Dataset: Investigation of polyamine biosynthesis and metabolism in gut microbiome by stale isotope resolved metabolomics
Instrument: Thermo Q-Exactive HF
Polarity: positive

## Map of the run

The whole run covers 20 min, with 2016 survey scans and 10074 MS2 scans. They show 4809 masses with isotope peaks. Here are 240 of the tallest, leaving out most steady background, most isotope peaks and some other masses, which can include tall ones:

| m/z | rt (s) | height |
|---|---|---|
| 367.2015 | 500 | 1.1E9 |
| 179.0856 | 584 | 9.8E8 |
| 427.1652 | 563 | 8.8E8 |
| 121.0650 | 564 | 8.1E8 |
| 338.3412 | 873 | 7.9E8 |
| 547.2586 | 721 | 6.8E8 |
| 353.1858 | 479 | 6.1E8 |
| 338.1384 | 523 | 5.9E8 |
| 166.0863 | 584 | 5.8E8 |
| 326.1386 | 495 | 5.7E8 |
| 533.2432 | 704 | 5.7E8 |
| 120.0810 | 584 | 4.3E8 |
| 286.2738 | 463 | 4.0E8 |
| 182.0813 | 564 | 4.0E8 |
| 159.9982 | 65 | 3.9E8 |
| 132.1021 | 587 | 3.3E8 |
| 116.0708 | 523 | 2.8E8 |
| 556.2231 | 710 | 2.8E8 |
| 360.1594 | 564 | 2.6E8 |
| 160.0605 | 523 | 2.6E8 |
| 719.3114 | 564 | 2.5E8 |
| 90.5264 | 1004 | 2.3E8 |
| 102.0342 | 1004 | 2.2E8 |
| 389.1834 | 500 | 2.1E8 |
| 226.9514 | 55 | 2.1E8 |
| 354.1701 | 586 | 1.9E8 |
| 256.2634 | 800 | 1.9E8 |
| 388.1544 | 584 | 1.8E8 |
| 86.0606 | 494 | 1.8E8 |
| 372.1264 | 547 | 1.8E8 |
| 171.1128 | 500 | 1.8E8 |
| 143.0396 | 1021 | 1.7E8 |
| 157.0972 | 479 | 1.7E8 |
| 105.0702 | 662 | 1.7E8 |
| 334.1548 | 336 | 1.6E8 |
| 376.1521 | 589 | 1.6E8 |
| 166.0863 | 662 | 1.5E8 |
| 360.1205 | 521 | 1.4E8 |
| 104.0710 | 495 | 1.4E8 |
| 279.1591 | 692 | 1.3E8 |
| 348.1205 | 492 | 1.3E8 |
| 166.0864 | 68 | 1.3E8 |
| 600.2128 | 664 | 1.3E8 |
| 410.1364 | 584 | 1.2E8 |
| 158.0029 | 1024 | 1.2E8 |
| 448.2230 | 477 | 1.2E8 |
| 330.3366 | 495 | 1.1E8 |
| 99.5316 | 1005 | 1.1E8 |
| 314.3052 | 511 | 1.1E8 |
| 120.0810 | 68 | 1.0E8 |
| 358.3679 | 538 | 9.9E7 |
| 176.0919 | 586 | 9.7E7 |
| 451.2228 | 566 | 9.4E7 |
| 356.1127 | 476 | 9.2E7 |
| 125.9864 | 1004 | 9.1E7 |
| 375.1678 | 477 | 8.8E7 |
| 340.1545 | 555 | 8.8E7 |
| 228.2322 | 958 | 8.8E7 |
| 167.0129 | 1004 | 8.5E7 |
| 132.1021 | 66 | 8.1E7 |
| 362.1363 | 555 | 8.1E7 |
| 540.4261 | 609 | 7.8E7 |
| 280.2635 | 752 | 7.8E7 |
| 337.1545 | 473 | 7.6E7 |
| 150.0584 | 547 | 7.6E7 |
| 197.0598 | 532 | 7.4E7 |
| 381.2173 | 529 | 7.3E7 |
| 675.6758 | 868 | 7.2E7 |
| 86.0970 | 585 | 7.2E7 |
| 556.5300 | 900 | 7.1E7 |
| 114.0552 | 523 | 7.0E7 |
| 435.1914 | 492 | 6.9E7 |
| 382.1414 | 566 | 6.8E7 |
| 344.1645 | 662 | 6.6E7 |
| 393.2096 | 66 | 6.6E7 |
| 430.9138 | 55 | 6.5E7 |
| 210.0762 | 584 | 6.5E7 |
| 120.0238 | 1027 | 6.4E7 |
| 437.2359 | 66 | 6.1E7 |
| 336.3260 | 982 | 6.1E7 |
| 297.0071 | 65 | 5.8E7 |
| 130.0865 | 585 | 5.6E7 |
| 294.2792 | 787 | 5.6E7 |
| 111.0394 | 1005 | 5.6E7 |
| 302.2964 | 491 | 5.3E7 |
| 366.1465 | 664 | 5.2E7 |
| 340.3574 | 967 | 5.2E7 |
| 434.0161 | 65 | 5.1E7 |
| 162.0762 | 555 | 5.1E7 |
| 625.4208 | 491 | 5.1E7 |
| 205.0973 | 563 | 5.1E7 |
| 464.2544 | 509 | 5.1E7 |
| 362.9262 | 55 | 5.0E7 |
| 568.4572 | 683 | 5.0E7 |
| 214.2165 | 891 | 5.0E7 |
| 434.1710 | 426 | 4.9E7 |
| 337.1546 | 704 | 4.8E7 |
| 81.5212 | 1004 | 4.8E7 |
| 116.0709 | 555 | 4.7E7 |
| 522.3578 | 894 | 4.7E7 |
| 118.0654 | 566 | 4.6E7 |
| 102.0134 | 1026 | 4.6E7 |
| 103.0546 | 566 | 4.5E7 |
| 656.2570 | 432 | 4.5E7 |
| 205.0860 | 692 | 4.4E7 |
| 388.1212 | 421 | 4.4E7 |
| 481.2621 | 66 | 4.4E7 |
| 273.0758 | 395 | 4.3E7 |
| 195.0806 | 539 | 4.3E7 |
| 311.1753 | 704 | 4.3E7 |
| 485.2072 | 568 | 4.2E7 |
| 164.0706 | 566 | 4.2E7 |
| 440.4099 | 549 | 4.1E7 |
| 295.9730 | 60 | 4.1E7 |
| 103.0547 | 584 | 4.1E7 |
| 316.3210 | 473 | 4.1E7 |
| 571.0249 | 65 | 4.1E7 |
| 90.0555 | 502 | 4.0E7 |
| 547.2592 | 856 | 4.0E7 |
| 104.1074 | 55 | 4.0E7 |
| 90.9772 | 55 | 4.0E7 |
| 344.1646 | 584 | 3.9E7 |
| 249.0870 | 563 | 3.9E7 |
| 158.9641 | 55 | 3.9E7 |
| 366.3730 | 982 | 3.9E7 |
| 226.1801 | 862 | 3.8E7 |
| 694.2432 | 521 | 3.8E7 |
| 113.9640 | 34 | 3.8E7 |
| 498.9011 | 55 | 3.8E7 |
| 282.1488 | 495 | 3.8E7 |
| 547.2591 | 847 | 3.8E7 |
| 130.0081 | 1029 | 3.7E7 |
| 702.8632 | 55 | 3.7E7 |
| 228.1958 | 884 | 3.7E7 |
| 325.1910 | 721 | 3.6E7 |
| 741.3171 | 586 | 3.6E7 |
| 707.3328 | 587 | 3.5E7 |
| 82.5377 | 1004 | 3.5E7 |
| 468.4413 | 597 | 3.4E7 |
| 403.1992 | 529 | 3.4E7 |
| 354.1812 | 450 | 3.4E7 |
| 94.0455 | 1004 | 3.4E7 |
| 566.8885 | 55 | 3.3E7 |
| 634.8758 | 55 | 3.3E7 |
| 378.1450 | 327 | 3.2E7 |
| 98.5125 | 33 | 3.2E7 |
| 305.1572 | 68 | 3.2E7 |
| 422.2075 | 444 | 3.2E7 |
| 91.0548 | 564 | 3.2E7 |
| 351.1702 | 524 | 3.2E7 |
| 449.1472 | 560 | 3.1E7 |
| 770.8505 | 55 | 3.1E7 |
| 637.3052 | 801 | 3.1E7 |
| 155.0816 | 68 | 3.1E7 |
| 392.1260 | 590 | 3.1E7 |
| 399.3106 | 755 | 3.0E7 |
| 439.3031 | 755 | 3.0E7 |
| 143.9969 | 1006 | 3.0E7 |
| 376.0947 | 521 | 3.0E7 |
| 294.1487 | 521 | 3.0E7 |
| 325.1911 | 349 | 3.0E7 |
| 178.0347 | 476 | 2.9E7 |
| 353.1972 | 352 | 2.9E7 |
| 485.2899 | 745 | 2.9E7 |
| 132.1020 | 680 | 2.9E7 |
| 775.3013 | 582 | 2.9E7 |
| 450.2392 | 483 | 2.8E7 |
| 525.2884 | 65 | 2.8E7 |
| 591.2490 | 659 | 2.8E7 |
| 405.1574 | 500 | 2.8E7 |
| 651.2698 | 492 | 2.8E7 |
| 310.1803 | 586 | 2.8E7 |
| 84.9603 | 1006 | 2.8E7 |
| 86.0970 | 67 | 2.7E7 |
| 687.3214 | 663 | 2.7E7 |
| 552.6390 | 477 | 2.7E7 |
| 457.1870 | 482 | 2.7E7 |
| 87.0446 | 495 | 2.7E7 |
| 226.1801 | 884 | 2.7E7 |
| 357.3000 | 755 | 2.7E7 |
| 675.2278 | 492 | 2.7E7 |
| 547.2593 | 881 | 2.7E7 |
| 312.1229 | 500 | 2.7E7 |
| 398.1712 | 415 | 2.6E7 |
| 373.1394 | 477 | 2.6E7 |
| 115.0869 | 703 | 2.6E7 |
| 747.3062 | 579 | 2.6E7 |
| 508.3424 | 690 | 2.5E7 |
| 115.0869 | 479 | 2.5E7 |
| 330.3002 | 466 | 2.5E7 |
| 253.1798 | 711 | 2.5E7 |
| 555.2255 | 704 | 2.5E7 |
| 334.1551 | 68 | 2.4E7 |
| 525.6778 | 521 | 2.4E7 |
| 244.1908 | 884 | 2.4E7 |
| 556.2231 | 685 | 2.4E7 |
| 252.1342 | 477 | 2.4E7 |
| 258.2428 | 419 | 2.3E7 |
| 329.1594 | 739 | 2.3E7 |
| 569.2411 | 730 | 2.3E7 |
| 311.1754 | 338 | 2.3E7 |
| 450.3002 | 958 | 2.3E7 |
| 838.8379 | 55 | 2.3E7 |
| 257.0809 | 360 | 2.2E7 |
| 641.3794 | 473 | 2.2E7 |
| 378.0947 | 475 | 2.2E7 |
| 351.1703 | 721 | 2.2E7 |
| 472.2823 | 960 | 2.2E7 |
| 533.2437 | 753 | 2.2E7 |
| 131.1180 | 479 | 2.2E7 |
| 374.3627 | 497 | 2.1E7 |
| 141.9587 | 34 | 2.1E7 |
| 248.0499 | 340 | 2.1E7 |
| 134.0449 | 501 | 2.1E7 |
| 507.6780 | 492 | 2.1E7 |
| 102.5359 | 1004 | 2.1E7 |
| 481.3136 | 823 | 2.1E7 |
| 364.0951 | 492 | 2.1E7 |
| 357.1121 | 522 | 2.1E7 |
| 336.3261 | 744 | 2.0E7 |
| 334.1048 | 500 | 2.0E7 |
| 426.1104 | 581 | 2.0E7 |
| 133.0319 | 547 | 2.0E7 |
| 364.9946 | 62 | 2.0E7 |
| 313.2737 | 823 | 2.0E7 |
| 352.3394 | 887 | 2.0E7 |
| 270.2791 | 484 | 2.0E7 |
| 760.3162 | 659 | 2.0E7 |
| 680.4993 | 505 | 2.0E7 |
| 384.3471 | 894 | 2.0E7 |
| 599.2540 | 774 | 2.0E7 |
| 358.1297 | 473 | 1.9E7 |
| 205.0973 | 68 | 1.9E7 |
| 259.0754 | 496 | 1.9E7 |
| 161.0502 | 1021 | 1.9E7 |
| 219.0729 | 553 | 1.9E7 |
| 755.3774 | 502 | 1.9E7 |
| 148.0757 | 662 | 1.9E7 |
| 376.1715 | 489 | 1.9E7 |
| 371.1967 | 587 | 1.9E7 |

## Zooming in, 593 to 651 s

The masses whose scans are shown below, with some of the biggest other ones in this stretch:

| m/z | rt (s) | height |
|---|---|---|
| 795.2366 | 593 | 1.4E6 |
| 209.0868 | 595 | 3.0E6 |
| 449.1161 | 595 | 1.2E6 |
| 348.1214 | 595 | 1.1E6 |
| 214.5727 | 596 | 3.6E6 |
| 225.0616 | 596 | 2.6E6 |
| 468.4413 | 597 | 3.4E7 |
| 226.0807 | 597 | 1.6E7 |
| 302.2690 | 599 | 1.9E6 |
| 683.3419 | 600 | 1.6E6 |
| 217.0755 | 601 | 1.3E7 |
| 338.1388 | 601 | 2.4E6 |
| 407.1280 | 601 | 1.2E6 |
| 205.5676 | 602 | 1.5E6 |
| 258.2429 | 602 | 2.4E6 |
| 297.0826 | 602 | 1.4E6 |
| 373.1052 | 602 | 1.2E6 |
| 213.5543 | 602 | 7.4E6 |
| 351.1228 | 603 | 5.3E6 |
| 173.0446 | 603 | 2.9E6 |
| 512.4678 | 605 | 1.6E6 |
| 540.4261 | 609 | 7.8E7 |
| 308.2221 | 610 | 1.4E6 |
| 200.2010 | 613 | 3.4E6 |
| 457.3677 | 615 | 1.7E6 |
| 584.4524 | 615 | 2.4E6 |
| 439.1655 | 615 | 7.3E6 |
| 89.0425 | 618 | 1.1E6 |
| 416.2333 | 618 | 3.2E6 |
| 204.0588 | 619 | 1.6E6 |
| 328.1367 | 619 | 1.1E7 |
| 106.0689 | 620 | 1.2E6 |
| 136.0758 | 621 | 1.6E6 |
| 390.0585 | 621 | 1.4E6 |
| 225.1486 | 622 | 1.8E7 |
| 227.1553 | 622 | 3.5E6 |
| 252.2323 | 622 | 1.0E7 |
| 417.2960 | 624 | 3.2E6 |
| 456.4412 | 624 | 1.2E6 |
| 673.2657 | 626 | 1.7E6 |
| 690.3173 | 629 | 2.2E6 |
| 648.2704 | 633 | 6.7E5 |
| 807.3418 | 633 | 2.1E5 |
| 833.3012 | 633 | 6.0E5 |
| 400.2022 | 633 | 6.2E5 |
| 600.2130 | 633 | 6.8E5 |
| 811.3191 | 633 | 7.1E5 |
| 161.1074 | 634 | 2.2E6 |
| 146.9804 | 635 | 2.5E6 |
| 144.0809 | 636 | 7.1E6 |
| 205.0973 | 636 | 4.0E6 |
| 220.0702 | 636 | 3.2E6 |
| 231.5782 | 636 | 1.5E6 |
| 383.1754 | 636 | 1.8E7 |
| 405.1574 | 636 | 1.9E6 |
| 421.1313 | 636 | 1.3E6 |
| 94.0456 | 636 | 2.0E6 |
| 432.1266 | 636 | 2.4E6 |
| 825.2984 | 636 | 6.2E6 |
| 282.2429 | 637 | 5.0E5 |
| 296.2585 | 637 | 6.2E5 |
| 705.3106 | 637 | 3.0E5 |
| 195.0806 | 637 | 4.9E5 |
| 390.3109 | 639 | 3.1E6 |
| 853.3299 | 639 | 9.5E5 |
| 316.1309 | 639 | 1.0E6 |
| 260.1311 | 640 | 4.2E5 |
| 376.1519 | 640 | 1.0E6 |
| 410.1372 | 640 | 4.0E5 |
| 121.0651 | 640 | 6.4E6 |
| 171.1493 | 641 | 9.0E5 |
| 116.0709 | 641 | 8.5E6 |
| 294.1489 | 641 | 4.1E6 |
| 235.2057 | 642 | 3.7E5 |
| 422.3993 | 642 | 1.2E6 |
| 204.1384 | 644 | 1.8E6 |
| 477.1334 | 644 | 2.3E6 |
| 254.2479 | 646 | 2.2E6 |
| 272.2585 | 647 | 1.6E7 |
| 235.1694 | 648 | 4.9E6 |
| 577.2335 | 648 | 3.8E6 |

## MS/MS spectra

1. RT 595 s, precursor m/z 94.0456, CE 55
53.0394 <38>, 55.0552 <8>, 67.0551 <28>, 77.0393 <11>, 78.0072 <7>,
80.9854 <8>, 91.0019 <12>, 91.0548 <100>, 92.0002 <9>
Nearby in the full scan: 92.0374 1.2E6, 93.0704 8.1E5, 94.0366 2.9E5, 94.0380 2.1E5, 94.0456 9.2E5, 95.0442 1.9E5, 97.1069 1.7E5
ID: Not annotated.

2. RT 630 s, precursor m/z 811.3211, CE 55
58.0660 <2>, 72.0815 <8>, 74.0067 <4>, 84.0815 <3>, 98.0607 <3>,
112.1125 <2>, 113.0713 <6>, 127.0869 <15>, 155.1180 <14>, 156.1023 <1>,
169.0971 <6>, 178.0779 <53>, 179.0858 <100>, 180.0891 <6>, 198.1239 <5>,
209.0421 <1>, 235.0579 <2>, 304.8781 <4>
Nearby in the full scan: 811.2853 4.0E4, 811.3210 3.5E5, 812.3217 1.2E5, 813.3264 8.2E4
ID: Fragments with one fitting formula: 127.0869 C6H11N2O+, 113.0713 C5H9N2O+, 72.0815 C4H10N+.

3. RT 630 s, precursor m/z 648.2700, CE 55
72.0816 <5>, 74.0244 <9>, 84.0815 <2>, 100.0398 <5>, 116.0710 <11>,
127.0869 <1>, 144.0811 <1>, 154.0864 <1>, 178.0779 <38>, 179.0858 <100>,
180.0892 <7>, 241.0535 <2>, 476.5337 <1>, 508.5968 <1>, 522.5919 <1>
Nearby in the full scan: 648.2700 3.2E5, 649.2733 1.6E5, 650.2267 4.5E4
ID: Fragments with one fitting formula: 116.0710 C5H10NO2+, 100.0398 C4H6NO2+, 74.0244 C2H4NO2+, 72.0816 C4H10N+.

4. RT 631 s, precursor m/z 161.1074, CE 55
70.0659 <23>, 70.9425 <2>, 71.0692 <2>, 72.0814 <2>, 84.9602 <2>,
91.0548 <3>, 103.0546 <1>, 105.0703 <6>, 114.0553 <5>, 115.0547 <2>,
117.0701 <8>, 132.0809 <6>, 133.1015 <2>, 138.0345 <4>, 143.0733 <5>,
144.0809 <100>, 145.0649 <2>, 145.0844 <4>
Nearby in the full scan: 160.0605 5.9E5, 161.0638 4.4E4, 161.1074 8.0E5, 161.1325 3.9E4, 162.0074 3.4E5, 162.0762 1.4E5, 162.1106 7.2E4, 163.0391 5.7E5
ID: C10H13N2+; most likely C10H12N2 as [M+H]+. No structure assigned. Confidence 0.92. Class: Indoles and derivatives.
Possible structures for C10H12N2 [M+H]+ (probability): 20% Tryptamine, NCCc1c[nH]c2ccccc12; 80% none of these
Assigned peaks: 144.0809: C10H10N+ (NH3 lost); 132.0809: C9H10N+ (CH3N lost); 117.0701: C9H9+ (CH4N2 lost); 105.0703: C8H9+ (C2H4N2 lost); 70.0659: C4H8N+ (C6H5N lost)

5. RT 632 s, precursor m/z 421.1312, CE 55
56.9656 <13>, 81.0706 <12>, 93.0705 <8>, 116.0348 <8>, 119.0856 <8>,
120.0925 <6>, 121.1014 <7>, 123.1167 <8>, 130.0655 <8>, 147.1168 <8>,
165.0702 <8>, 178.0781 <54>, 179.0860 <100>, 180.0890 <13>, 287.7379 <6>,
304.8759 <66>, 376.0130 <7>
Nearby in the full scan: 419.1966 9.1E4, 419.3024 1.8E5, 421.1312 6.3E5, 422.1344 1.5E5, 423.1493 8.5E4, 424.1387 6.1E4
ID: C25H22KN2O2+; most likely C25H22N2O2 as [M+K]+. No structure assigned. Confidence 0.90. Class: Fluorenes. This ion alone may not settle the call.
Assigned peaks: 179.0860: C14H11+; 178.0781: C14H10+•; 165.0702: C13H9+; 147.1168: C11H15+; 130.0655: C9H8N+; 123.1167: C9H15+; 121.1014: C9H13+; 119.0856: C9H11+; 93.0705: C7H9+; 81.0706: C6H9+

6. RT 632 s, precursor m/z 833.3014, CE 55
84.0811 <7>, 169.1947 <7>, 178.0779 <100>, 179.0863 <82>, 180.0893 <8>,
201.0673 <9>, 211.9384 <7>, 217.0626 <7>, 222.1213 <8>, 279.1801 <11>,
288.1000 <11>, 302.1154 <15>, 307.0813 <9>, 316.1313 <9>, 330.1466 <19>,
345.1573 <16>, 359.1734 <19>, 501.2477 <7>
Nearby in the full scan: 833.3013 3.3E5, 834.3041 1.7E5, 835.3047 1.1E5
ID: Fragments with one fitting formula: 84.0811 C5H10N+.

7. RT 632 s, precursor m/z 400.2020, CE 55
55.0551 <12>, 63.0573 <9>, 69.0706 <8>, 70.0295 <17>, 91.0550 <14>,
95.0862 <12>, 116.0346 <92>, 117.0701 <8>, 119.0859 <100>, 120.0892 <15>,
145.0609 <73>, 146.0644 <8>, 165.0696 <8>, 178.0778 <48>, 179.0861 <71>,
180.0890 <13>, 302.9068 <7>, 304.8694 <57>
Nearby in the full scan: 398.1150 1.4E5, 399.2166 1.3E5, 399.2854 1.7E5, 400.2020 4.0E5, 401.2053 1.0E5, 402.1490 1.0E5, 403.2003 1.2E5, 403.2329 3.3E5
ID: Elutes with scan 5, and the two masses fit one molecule, C25H22N2O2, as [M+K]+ there and [M+NH4]+ here. The ion is then C25H26N3O2+.
Assigned peaks: 179.0861: C14H11+; 178.0778: C14H10+•; 119.0859: C9H11+; 117.0701: C9H9+; 95.0862: C7H11+; 91.0550: C7H7+; 70.0295: C3H4NO+; 69.0706: C5H9+; 55.0551: C4H7+

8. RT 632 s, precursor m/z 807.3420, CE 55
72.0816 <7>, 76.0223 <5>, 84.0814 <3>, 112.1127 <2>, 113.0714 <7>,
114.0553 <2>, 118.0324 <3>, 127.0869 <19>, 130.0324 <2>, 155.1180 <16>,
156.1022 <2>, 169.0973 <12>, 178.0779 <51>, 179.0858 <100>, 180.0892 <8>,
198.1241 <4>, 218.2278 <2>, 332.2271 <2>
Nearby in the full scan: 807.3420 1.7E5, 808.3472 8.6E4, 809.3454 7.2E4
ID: Fragments with one fitting formula: 127.0869 C6H11N2O+, 113.0714 C5H9N2O+, 72.0816 C4H10N+.

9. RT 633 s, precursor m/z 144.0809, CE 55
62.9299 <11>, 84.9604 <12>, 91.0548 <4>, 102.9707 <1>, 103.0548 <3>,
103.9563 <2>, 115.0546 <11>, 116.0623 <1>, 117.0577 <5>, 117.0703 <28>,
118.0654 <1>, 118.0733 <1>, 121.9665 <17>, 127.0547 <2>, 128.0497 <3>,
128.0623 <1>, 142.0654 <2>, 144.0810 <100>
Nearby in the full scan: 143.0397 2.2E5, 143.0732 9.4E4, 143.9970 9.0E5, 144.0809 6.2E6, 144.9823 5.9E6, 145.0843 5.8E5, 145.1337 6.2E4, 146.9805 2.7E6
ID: Elutes with scan 4, and the two masses fit one molecule, C10H12N2, as [M+H]+ there and [M+H-NH3]+ here. That would make the ion C10H10N+.
Assigned peaks: 144.0810: C10H10N+ precursor; 128.0497: C9H6N+ (CH4 lost); 127.0547: C10H7+ (NH3 lost); 118.0654: C8H8N+ (C2H2 lost); 117.0703: C9H9+ (HCN lost); 117.0577: C8H7N+•; 115.0546: C9H7+ (CH3N lost); 103.0548: C8H7+ (C2H3N lost); 91.0548: C7H7+ (C3H3N lost)

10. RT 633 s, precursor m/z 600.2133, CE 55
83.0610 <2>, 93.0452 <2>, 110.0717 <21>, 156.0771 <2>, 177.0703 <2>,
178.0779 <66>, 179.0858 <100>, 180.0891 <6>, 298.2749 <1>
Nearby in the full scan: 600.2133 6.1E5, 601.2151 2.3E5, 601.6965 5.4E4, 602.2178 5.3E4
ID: Best ion formula, uncertain: C36H30N3O6+. Confidence 0.79. Class: Fluorenes.
Assigned peaks: 179.0858: C14H11+; 178.0779: C14H10+•; 110.0717: C5H8N3+

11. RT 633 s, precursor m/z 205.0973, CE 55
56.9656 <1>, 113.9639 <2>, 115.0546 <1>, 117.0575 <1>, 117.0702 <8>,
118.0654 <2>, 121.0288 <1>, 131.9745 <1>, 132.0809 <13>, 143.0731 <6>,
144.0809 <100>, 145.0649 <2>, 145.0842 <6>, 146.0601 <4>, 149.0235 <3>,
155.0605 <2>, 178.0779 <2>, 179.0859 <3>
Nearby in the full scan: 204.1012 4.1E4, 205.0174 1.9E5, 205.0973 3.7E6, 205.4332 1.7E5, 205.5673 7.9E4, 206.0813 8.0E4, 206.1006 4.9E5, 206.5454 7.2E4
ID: C11H13N2O2+; most likely C11H12N2O2 as [M+H]+. No structure assigned. Confidence 0.86. Class: Indoles and derivatives.
Assigned peaks: 146.0601: C9H8NO+ (C2H5NO lost); 144.0809: C10H10N+ (CH3NO2 lost); 132.0809: C9H10N+ (C2H3NO2 lost); 117.0702: C9H9+ (C2H4N2O2 lost)

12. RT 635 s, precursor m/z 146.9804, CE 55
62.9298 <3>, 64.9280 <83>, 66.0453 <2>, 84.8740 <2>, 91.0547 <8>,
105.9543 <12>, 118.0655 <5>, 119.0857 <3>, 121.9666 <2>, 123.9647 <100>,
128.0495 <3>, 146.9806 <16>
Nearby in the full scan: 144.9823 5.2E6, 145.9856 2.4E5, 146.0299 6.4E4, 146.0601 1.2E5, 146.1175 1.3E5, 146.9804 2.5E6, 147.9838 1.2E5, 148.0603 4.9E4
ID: Reads as inorganic or metal-containing ion. Confidence 0.80.

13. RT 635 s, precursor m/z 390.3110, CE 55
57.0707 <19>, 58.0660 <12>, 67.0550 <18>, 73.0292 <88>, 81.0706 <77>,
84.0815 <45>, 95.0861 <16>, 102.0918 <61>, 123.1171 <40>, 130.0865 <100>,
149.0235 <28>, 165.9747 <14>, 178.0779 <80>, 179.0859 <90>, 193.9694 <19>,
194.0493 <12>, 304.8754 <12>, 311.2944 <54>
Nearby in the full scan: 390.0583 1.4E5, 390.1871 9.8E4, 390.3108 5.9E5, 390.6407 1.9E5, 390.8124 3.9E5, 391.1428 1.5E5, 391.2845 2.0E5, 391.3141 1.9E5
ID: Best ion formula, uncertain: C23H40N3O2+. This spectrum alone may not be enough to confirm it. Confidence 0.75. The spectrum may be mixed.
Assigned peaks: 179.0859: C14H11+; 178.0779: C14H10+•; 130.0865: C6H12NO2+; 123.1171: C9H15+; 102.0918: C5H12NO+; 95.0861: C7H11+; 84.0815: C5H10N+; 81.0706: C6H9+; 73.0292: C3H5O2+; 67.0550: C5H7+; 58.0660: C3H8N+; 57.0707: C4H9+

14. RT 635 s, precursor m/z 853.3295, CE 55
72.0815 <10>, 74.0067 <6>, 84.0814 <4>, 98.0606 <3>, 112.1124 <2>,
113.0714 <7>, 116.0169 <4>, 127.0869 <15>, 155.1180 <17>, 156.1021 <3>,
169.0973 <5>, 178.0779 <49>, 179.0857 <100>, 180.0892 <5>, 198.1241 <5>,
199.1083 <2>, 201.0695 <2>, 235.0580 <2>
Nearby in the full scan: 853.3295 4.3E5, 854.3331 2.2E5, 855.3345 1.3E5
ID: Fragments with one fitting formula: 127.0869 C6H11N2O+, 113.0714 C5H9N2O+, 72.0815 C4H10N+.

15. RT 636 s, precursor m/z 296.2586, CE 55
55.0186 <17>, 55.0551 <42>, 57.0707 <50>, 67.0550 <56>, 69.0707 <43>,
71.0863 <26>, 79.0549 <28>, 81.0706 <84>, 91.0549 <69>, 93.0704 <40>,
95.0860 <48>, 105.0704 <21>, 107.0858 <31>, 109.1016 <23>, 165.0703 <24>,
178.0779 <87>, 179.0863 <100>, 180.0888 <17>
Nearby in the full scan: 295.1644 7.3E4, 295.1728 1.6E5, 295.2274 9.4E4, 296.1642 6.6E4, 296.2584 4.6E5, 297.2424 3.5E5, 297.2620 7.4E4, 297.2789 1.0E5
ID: Ion formula C18H34NO2+; adduct and structure open. Confidence 0.94.
Assigned peaks: 109.1016: C8H13+; 107.0858: C8H11+; 105.0704: C8H9+; 95.0860: C7H11+; 93.0704: C7H9+; 91.0549: C7H7+; 81.0706: C6H9+; 79.0549: C6H7+; 71.0863: C5H11+; 69.0707: C5H9+; 67.0550: C5H7+; 57.0707: C4H9+; 55.0551: C4H7+; 55.0186: C3H3O+

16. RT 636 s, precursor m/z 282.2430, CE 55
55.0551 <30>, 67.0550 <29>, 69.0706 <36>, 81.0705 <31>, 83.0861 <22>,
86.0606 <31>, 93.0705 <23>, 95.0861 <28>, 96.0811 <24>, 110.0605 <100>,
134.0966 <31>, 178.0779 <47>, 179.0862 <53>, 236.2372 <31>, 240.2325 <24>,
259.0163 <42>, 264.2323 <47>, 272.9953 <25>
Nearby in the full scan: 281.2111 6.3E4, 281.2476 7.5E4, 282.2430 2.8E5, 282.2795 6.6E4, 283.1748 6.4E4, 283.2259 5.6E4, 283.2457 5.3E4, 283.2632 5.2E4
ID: Ion formula C17H32NO2+; adduct and structure open. Confidence 0.99.
Assigned peaks: 240.2325: C15H30NO+ (C2H2O lost); 134.0966: C9H12N+; 110.0605: C6H8NO+; 96.0811: C6H10N+; 95.0861: C7H11+; 93.0705: C7H9+; 86.0606: C4H8NO+; 83.0861: C6H11+; 81.0705: C6H9+; 69.0706: C5H9+; 67.0550: C5H7+; 55.0551: C4H7+

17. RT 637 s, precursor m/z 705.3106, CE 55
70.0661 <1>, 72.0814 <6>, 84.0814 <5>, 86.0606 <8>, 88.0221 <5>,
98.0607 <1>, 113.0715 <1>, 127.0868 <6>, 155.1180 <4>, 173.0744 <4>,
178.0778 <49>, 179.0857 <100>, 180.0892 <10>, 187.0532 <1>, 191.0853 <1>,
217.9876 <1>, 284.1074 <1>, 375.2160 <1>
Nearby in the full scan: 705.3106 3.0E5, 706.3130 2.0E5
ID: C31H43F2N10O5S+ fits the precursor's mass; [M+H]+ of C31H42F2N10O5S. Structure not assigned.
Assigned peaks: 178.0778: C9H9FN3+; 127.0868: C6H11N2O+; 88.0221: C3H6NS+; 86.0606: C4H8NO+; 84.0814: C5H10N+; 72.0814: C4H10N+

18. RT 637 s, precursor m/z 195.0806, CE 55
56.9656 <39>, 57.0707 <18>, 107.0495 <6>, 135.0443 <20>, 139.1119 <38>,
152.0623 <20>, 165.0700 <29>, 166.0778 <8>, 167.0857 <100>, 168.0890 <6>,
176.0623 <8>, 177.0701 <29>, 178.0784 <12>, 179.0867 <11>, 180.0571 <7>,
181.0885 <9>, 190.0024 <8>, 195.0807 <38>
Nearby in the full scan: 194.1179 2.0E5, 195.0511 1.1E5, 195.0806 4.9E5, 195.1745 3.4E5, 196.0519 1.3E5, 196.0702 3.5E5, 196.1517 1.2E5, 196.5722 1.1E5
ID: C14H11O+; most likely C14H10O as [M+H]+. No structure assigned. Confidence 0.72. The spectrum may be mixed.
Possible structures for C14H10O [M+H]+ (probability): 6% 9-phenanthrol, Oc1cc2ccccc2c2ccccc12; 4% 9,10-epoxy-9,10-dihydrophenanthrene, c1ccc2c(c1)-c1ccccc1C1OC21; 3% 1-Hydroxyphenanthrene, Oc1cccc2c1ccc1ccccc12; 87% none of these
Assigned peaks: 195.0807: C14H11O+ precursor; 178.0784: C14H10+•; 177.0701: C14H9+ (H2O lost); 167.0857: C13H11+ (CO lost); 165.0700: C13H9+ (CH2O lost); 152.0623: C12H8+•; 107.0495: C7H7O+ (C7H4 lost)

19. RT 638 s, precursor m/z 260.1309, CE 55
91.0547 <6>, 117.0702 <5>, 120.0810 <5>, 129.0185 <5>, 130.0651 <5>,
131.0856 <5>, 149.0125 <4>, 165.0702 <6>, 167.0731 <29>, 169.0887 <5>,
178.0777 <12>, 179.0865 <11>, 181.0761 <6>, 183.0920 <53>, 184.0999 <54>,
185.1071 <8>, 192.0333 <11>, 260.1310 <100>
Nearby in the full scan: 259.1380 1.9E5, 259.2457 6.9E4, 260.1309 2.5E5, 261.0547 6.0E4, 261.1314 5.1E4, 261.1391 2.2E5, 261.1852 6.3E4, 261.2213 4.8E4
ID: Likely calcium adduct ion: CaC12H20N4+. Confidence 0.54.

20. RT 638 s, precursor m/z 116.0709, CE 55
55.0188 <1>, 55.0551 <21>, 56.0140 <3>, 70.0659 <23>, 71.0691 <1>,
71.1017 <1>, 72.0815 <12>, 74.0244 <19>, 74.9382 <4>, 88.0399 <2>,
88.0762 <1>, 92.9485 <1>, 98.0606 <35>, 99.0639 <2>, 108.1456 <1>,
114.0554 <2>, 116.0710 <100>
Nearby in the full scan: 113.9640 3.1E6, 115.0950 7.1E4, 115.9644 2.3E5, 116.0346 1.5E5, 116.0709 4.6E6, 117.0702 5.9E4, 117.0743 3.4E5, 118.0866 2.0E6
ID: C5H10NO2+; most likely C5H9NO2 as [M+H]+. No structure assigned. Confidence 0.86.
Possible structures for C5H9NO2 [M+H]+ (probability): 13% pyrrolidine-1-carboxylic acid, O=C(O)N1CCCC1; 87% none of these
Assigned peaks: 116.0710: C5H10NO2+ precursor; 98.0606: C5H8NO+ (H2O lost); 88.0399: C3H6NO2+ (C2H4 lost); 74.0244: C2H4NO2+ (C3H6 lost); 72.0815: C4H10N+ (CO2 lost); 70.0659: C4H8N+ (CH2O2 lost); 56.0140: C2H2NO+ (C3H8O lost); 55.0551: C4H7+ (CH3NO2 lost)

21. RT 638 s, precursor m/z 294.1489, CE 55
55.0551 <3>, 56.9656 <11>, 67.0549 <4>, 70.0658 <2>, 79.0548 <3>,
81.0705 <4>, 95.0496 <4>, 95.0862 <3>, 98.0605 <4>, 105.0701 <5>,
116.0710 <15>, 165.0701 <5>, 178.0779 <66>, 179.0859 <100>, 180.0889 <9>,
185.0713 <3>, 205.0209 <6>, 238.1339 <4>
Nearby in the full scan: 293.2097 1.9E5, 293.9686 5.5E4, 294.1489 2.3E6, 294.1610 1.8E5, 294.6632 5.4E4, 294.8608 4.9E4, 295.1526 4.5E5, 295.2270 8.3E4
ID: C19H20NO2+; most likely C19H19NO2 as [M+H]+. No structure assigned. Confidence 0.86. Class: Fluorenes.
Assigned peaks: 179.0859: C14H11+; 178.0779: C14H10+•; 165.0701: C13H9+; 116.0710: C5H10NO2+; 105.0701: C8H9+; 95.0496: C6H7O+; 81.0705: C6H9+

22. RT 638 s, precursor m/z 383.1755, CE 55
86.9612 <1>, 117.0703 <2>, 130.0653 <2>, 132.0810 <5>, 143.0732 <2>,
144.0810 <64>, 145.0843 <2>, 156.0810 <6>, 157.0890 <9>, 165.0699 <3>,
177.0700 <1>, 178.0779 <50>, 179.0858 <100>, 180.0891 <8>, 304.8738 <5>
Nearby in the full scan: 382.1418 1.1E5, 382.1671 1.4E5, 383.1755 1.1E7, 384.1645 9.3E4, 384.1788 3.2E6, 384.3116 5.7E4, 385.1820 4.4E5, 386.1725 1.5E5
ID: Appears at about the same time as scan 5, and the two masses fit one molecule, C25H22N2O2, as [M+K]+ there and [M+H]+ here. So this ion is probably C25H23N2O2+.
Possible structures for C25H22N2O2 [M+H]+ (probability): 14% 9H-fluoren-9-ylmethyl N-[2-(1H-indol-3-yl)ethyl]carbamate, O=C(NCCc1c[nH]c2ccccc12)OCC1c2ccccc2-c2ccccc21 (in silico); 86% none of these
Assigned peaks: 179.0858: C14H11+; 178.0779: C14H10+•; 156.0810: C11H10N+; 144.0810: C10H10N+; 132.0810: C9H10N+

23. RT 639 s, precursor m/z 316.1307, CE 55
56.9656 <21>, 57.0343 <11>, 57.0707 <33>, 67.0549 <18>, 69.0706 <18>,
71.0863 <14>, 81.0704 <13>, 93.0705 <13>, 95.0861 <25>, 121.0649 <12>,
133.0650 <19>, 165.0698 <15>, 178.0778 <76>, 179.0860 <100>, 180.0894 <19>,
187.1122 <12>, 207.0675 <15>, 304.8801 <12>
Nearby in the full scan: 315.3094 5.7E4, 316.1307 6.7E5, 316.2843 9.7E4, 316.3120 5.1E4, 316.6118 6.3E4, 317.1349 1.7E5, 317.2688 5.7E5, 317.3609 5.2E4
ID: Elutes with scan 21, and together they fit one molecule, C19H19NO2, as [M+H]+ there and [M+Na]+ here. That would make the ion C19H19NNaO2+.
Assigned peaks: 187.1122: C13H15O+; 179.0860: C14H11+; 178.0778: C14H10+•; 165.0698: C13H9+; 133.0650: C9H9O+; 121.0649: C8H9O+; 95.0861: C7H11+; 93.0705: C7H9+; 81.0704: C6H9+; 71.0863: C5H11+; 69.0706: C5H9+; 67.0549: C5H7+; 57.0707: C4H9+; 57.0343: C3H5O+

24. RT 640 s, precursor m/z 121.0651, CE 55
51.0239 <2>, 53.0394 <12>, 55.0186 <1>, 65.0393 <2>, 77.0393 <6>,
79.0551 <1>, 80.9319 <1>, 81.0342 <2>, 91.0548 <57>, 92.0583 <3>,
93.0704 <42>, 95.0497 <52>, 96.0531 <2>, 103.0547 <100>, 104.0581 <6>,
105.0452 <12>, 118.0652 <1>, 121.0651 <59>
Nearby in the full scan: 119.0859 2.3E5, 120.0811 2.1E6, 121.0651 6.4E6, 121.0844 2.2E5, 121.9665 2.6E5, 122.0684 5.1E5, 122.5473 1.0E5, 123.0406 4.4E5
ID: Ion formula C8H9O+; adduct and structure open. Possibly formed in the source. Confidence 1.00.
Assigned peaks: 121.0651: C8H9O+ precursor; 103.0547: C8H7+ (H2O lost); 95.0497: C6H7O+ (C2H2 lost); 93.0704: C7H9+ (CO lost); 91.0548: C7H7+ (CH2O lost); 77.0393: C6H5+ (C2H4O lost); 53.0394: C4H5+ (C4H4O lost)

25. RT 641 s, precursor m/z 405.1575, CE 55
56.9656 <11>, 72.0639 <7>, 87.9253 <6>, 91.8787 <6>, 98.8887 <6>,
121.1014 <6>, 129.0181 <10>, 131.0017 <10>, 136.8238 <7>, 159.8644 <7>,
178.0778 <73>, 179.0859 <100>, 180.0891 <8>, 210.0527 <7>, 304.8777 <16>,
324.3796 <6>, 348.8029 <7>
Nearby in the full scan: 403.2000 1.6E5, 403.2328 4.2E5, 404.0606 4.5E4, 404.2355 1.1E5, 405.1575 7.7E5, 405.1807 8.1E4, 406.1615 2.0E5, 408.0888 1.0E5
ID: Comes out with scan 5, and together they fit one molecule, C25H22N2O2, as [M+K]+ there and [M+Na]+ here. That would make the ion C25H22N2NaO2+.
Assigned peaks: 210.0527: C11H9NNaO2+; 179.0859: C14H11+; 178.0778: C14H10+•; 121.1014: C9H13+

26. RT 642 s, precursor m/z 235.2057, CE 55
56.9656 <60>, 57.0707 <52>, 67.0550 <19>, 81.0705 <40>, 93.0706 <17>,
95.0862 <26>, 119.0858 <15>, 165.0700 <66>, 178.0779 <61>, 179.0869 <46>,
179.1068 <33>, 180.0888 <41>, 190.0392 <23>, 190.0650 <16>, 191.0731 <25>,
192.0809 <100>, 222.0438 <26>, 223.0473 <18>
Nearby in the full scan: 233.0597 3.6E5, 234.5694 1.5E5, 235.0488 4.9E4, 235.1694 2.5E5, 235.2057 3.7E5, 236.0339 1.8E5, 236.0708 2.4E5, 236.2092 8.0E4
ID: Ion formula C16H27O+; adduct and structure open. This ion alone may not settle the call. Much of the strong signal is not assigned to this ion. The spectrum may be mixed.

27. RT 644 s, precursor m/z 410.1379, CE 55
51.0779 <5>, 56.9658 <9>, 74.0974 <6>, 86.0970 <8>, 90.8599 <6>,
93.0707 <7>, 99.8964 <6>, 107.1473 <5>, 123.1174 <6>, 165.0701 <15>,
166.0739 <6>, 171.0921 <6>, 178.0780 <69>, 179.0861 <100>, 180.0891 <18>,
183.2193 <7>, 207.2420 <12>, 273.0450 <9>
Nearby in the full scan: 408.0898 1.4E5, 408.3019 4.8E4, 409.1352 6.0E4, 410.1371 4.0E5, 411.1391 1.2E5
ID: Fragments with one fitting formula: 171.0921 C11H11N2+, 123.1174 C9H15+, 93.0707 C7H9+, 86.0970 C5H12N+.

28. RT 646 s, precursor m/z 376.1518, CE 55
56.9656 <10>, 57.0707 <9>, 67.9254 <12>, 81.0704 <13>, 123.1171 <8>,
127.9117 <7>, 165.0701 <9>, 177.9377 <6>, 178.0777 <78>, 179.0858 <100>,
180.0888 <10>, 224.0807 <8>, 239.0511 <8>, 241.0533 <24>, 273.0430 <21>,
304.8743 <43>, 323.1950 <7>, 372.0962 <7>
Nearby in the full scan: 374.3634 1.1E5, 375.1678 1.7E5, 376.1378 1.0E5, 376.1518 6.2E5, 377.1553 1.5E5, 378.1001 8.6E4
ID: Ion formula C21H23NNaO4+; adduct and structure open. This ion alone may not settle the call. Confidence 0.96.
Assigned peaks: 179.0858: C14H11+; 178.0777: C14H10+•; 165.0701: C13H9+; 123.1171: C9H15+; 81.0704: C6H9+; 57.0707: C4H9+

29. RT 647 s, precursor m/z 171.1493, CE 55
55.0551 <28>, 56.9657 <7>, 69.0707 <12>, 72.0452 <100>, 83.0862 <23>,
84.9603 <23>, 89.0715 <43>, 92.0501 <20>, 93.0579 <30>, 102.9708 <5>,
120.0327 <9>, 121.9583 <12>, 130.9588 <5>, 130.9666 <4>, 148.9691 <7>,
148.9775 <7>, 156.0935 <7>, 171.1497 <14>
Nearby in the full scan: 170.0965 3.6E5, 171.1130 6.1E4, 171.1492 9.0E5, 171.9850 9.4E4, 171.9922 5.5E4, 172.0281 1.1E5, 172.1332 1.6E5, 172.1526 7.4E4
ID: C9H19N2O+; most likely C9H18N2O as [M+H]+. No structure assigned. Confidence 0.93.
Possible structures for C9H18N2O [M+H]+ (probability): 19% 3-Cyclohexyl-1,1-dimethylurea, CN(C)C(=O)NC1CCCCC1; 81% none of these
Assigned peaks: 171.1497: C9H19N2O+ precursor; 93.0579: C6H7N+•; 92.0501: C6H6N+; 89.0715: C3H9N2O+ (C6H10 lost); 83.0862: C6H11+ (C3H8N2O lost); 72.0452: C3H6NO+ (C6H13N lost); 69.0707: C5H9+; 55.0551: C4H7+

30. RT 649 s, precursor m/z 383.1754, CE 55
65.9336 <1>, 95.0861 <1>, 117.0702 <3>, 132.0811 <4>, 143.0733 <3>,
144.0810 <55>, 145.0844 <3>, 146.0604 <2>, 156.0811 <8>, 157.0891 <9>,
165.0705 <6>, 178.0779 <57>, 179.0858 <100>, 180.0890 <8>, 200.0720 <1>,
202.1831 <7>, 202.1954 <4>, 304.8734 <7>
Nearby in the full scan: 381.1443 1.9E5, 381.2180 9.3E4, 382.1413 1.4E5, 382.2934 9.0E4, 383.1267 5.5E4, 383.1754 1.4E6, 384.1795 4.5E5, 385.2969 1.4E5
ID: This mass peaks at the same time as that of scan 5, and the two masses fit one molecule, C25H22N2O2, as [M+K]+ there and [M+H]+ here. So this ion is probably C25H23N2O2+.
Possible structures for C25H22N2O2 [M+H]+ (probability): 14% 9H-fluoren-9-ylmethyl N-[2-(1H-indol-3-yl)ethyl]carbamate, O=C(NCCc1c[nH]c2ccccc12)OCC1c2ccccc2-c2ccccc21 (in silico); 86% none of these
Assigned peaks: 179.0858: C14H11+; 178.0779: C14H10+•; 165.0705: C13H9+; 156.0811: C11H10N+; 144.0810: C10H10N+; 132.0811: C9H10N+

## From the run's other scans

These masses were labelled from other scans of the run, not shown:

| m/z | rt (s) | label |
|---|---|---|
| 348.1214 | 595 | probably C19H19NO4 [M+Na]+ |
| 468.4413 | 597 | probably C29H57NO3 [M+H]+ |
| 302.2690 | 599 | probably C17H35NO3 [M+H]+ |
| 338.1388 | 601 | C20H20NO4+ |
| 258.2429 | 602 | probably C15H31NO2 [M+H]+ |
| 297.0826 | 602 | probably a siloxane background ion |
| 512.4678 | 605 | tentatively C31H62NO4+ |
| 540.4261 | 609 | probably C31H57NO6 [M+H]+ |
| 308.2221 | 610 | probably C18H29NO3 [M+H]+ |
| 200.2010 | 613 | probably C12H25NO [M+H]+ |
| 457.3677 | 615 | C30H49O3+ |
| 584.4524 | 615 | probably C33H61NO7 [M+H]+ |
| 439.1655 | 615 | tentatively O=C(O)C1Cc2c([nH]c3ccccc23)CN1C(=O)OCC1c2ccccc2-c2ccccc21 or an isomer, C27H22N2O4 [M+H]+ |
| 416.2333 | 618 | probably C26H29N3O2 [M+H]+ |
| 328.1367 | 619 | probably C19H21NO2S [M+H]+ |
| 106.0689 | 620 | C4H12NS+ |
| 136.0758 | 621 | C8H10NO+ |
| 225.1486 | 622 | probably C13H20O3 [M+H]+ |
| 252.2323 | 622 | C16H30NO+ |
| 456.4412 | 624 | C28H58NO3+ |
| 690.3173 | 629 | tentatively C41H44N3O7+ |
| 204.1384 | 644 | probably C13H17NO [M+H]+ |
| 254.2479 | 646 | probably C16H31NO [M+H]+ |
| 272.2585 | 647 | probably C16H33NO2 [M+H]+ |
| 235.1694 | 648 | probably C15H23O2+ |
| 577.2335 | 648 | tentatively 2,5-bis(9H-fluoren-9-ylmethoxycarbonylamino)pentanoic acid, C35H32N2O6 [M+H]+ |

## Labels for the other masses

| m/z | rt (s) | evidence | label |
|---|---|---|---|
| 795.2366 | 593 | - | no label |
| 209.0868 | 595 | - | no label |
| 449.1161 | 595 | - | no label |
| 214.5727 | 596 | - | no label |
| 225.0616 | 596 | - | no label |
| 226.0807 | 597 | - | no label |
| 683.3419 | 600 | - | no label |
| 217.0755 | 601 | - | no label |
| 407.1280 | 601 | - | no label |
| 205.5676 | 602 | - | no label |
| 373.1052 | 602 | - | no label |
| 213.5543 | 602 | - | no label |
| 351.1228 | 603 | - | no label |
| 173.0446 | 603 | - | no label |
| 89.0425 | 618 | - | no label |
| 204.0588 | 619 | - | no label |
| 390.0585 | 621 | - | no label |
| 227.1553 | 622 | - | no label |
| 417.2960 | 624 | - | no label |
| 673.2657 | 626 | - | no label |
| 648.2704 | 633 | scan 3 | no label |
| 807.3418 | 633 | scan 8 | no label |
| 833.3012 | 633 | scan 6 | no label |
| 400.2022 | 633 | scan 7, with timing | probably [M+NH4]+ of the molecule that gives 383.1754 (C25H22N2O2) |
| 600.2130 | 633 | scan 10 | tentatively C36H30N3O6+ |
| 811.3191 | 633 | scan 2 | no label |
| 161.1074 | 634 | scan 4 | probably C10H12N2 [M+H]+ |
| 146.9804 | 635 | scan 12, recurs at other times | probably an inorganic or metal-containing ion (perhaps background, or a peak's tail) |
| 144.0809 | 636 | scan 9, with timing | C10H10N+, probably an in-source fragment of the molecule that gives 383.1754 (C25H22N2O2) |
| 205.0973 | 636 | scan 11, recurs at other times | probably C11H12N2O2 [M+H]+ (perhaps background, or a peak's tail) |
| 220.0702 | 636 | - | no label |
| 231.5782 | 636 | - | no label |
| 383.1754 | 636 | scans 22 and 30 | probably C25H22N2O2 [M+H]+ |
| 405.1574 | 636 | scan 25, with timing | probably [M+Na]+ of the molecule that gives 383.1754 (C25H22N2O2) |
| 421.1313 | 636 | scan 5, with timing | probably [M+K]+ of the molecule that gives 383.1754 (C25H22N2O2) |
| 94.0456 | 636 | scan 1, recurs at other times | no label (perhaps background, or a peak's tail) |
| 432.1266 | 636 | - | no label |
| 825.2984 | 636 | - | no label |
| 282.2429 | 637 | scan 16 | C17H32NO2+ |
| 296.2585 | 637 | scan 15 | C18H34NO2+ |
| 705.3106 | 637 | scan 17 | probably C31H42F2N10O5S [M+H]+ |
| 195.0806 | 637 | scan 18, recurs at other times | probably C14H10O [M+H]+ (the spectrum may be mixed) (perhaps background, or a peak's tail) |
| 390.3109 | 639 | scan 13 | tentatively C23H40N3O2+ (the spectrum may be mixed) |
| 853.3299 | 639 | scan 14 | no label |
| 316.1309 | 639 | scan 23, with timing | probably [M+Na]+ of the molecule that gives 294.1489 (C19H19NO2) |
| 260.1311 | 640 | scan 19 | probably a calcium adduct ion |
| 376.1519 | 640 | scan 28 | probably C21H23NNaO4+ |
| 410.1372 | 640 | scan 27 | no label |
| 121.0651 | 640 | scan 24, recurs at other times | C8H9O+ (perhaps background, or a peak's tail) |
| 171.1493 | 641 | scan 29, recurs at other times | probably C9H18N2O [M+H]+ (perhaps background, or a peak's tail) |
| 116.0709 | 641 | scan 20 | probably C5H9NO2 [M+H]+ |
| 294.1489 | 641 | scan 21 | probably C19H19NO2 [M+H]+ |
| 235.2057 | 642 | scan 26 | probably C16H27O+ (the spectrum may be mixed) |
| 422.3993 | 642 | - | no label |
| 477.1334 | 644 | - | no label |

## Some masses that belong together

- At 636 s, 5 masses probably come from one molecule, C25H22N2O2: 383.1754 [M+H]+, 405.1574 [M+Na]+, 400.2022 [M+NH4]+, 421.1313 [M+K]+ and 144.0809 fragment.
- At 641 s, 2 masses probably come from one molecule, C19H19NO2: 294.1489 [M+H]+ and 316.1309 [M+Na]+.